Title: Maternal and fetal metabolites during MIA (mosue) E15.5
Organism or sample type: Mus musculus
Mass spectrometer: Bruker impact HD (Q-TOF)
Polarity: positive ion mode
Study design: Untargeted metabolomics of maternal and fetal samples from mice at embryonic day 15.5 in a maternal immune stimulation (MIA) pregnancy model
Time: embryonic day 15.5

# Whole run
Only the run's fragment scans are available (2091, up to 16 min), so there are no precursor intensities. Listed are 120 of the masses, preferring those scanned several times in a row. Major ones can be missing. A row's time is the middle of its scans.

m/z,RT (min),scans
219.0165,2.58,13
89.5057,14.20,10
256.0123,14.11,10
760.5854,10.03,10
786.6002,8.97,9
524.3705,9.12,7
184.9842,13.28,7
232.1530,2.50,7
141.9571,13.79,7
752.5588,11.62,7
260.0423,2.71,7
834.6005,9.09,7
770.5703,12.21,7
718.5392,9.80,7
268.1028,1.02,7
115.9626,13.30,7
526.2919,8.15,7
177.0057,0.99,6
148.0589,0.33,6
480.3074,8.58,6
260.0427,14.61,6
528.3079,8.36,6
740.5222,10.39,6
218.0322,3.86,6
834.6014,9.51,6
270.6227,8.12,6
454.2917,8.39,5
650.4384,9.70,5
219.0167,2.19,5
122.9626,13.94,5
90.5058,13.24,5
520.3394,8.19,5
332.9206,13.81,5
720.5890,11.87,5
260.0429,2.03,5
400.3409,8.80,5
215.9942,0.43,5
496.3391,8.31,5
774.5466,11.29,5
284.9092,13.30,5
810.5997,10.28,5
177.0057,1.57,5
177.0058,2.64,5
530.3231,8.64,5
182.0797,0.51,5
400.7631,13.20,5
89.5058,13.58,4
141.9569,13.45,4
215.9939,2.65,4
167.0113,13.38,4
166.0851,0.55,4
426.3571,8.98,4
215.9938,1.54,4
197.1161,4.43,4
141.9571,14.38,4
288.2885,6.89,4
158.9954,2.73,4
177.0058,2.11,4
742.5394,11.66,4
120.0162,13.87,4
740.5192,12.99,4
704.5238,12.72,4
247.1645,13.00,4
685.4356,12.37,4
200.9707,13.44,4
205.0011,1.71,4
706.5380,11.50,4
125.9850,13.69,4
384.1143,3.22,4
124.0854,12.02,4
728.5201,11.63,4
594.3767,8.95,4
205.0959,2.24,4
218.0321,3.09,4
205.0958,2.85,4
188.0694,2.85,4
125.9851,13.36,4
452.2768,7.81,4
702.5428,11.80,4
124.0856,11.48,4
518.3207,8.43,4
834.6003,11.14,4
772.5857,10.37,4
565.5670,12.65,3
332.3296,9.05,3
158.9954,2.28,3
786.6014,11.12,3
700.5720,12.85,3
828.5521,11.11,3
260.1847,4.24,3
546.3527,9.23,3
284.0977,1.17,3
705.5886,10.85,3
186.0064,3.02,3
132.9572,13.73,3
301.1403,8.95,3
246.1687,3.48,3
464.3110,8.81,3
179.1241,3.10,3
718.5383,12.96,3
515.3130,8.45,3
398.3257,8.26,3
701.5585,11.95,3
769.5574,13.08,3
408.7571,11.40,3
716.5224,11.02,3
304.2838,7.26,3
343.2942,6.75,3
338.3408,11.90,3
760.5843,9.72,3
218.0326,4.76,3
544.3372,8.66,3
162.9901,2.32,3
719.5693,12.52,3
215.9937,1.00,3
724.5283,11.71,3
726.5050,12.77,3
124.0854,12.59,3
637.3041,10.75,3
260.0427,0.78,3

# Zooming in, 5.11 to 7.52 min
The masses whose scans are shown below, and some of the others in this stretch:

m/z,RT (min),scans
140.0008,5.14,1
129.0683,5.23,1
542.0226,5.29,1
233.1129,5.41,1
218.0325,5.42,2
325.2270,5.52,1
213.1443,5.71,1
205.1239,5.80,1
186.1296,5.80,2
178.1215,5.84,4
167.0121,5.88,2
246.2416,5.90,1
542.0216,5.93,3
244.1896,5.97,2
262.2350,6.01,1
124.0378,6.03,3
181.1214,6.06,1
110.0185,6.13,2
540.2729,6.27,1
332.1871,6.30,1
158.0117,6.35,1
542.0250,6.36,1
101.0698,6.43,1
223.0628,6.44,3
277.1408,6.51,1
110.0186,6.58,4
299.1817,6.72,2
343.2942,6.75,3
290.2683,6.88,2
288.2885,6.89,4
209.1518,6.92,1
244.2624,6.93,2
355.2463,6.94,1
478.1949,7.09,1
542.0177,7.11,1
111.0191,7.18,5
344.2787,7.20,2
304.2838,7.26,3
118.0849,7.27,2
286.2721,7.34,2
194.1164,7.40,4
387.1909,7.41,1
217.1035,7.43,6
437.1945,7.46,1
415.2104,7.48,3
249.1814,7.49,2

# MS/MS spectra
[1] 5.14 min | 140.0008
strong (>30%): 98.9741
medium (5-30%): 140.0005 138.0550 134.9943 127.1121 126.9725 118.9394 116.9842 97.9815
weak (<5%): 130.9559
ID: Likely inorganic or metal-containing ion. (p = 0.80)

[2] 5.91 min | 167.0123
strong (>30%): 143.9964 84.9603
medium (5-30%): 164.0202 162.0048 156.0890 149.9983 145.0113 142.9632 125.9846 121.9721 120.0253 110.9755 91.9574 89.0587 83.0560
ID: Likely inorganic or metal-containing ion. (p = 0.80)

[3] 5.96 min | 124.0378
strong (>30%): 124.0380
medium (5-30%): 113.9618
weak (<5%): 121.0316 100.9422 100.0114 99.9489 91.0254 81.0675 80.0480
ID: Best ion formula, uncertain: C6H6NO2+. A better scan would help confirm this.

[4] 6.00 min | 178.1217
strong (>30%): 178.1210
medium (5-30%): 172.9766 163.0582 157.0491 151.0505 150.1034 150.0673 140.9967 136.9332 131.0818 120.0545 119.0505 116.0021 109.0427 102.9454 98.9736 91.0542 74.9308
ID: Best ion formula, uncertain: C11H16NO+. A better scan would help confirm this.

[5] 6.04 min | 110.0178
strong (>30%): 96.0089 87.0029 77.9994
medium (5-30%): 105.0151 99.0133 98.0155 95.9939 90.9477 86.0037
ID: Probably not a sample metabolite as such: magnesium adduct ion, MgC2H7O2Na+. (p = 0.81)

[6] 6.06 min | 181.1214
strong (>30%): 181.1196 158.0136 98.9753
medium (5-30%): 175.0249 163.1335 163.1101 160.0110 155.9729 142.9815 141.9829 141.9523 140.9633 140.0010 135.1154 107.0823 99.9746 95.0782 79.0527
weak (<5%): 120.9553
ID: Neutral losses: H2O to 163.1101, CH2O2 to 135.1154. No confident formula. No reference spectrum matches.

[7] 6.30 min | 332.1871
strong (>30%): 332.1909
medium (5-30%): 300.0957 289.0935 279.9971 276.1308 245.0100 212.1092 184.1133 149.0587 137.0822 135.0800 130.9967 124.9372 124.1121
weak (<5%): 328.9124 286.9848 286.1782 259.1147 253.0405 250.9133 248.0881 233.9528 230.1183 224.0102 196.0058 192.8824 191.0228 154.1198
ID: Neutral losses: CH2O2 to 286.1782. No confident formula. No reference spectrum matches.

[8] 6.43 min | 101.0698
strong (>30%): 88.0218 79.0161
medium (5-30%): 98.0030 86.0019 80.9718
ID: Best ion formula, uncertain: C4H9N2O+. A better scan would help confirm this. Some main peaks are unassigned, so the spectrum may be mixed.

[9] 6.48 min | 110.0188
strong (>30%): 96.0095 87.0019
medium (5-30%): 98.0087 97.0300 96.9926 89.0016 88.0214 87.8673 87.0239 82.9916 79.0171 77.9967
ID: Likely inorganic or metal-containing ion. A better scan would help confirm this. (p = 0.80)

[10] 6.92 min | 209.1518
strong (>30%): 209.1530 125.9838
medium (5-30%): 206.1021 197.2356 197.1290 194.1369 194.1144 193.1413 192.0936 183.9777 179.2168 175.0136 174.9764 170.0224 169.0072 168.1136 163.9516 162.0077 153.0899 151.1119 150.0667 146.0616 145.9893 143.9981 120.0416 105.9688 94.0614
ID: Neutral losses: C4H8 to 153.0899. No confident formula. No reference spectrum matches.

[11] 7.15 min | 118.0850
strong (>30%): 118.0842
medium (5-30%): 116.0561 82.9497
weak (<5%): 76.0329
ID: Best ion formula, uncertain: C5H12NO2+. A better scan would help confirm this.

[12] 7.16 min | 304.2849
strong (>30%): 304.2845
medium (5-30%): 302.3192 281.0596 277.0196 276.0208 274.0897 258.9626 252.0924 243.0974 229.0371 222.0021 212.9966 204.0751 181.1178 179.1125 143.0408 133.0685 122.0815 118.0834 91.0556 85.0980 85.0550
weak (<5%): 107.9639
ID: Best ion formula, uncertain: C17H38NO3+. A better scan would help confirm this.

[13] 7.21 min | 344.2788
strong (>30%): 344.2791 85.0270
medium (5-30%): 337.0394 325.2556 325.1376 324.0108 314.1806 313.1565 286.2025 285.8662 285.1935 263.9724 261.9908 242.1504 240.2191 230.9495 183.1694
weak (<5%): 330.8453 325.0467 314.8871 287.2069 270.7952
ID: Best ion formula, uncertain: C19H38NO4+.

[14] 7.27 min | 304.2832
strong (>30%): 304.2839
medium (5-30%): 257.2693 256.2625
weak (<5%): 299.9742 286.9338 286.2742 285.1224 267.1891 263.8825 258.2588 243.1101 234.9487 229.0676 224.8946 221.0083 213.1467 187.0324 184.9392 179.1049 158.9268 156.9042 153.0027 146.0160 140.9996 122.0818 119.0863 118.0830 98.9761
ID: Best ion formula, uncertain: C17H38NO3+. (p = 0.61).
Peak assignments: m/z 256.2625 C16H34NO+ | m/z 286.2742 C17H36NO2+ | m/z 304.2839 C17H38NO3+ (precursor)

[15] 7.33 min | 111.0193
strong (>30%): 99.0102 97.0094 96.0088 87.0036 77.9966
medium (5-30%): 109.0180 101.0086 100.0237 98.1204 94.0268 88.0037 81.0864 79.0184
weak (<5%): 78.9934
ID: No confident formula. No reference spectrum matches.

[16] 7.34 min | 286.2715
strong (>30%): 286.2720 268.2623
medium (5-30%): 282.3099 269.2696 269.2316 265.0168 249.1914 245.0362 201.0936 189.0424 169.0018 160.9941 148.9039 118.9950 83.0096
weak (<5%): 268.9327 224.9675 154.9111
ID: Composition C17H36NO2+; not identified further. A better scan would help confirm this. (p = 0.96).
Peak assignments: m/z 268.2623 C17H34NO+ | m/z 286.2720 C17H36NO2+ (precursor)

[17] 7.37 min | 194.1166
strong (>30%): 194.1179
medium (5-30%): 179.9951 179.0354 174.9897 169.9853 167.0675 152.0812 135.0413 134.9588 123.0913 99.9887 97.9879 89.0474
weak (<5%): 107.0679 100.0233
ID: Best ion formula, uncertain: C11H16NO2+. A better scan would help confirm this.

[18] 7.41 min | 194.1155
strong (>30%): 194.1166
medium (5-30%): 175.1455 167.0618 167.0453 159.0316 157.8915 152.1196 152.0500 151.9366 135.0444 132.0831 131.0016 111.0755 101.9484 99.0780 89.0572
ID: Best ion formula, uncertain: C11H16NO2+. A better scan would help confirm this.

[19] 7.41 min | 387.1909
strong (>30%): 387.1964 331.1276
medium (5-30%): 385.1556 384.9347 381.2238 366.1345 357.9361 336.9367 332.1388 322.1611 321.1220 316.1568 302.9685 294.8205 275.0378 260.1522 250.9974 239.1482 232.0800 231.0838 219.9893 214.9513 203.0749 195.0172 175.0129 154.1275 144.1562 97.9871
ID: Neutral losses: C4H8 to 331.1276. Ranked ion formulas (unconfirmed): C21H27N2O5+ 0.16. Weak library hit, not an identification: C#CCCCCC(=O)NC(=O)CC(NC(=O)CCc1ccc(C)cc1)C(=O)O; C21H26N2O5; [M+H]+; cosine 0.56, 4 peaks.

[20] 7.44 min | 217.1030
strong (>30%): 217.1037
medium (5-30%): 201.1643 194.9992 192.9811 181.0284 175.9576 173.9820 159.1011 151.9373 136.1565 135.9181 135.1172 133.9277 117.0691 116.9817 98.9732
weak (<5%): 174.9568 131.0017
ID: No confident formula. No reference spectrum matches.

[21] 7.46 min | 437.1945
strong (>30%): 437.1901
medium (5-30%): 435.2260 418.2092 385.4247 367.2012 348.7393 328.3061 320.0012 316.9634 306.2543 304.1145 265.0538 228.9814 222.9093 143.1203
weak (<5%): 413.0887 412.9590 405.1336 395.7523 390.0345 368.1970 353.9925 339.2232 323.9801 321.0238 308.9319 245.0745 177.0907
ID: Best ion formula, uncertain: C24H30NaO6+. This ion alone may not settle the call.

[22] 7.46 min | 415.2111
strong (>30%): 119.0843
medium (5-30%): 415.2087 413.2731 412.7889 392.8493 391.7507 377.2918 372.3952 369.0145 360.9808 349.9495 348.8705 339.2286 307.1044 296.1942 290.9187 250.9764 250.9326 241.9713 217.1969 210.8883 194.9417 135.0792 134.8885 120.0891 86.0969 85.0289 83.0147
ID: Best ion formula, uncertain: C24H31O6+. (p = 0.83).
Peak assignments: m/z 85.0289 C4H5O2+ | m/z 119.0843 C9H11+ | m/z 135.0792 C9H11O+ | m/z 415.2087 C24H31O6+ (precursor)

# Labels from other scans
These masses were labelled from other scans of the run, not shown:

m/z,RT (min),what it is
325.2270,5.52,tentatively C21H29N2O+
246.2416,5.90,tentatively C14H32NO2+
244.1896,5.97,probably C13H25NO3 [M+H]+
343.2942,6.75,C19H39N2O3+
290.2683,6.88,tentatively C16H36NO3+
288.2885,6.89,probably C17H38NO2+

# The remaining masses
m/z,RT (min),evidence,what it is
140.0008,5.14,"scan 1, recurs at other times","probably an inorganic or metal-containing ion (perhaps background, or a peak's tail)"
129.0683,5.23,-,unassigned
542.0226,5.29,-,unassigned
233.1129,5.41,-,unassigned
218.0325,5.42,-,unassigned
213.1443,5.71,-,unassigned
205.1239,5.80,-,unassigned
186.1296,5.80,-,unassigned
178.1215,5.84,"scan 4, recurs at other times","tentatively C11H16NO+ (perhaps background, or a peak's tail)"
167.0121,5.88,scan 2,probably an inorganic or metal-containing ion
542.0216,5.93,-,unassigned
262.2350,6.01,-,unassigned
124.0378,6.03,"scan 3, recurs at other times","tentatively C6H6NO2+ (perhaps background, or a peak's tail)"
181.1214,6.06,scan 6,unassigned
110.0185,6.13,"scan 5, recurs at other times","probably a magnesium adduct ion (perhaps background, or a peak's tail)"
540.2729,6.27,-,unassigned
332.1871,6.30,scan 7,unassigned
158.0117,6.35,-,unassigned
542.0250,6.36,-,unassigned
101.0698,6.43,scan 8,tentatively C4H9N2O+ (the spectrum may be mixed)
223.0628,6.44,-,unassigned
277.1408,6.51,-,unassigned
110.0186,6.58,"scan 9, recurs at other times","probably an inorganic or metal-containing ion (perhaps background, or a peak's tail)"
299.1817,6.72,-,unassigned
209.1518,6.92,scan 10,unassigned
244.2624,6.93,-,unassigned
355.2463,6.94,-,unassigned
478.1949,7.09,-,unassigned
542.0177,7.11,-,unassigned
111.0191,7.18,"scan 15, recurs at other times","unassigned (perhaps background, or a peak's tail)"
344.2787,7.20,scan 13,tentatively C19H38NO4+
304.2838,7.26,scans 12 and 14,tentatively C17H38NO3+
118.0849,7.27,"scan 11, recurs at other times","tentatively C5H12NO2+ (perhaps background, or a peak's tail)"
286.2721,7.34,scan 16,probably C17H36NO2+
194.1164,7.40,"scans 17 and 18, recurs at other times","tentatively C11H16NO2+ (perhaps background, or a peak's tail)"
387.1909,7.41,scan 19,unassigned
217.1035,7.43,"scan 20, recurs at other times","unassigned (perhaps background, or a peak's tail)"
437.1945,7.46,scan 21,tentatively C24H30NaO6+
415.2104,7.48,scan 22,tentatively C24H31O6+
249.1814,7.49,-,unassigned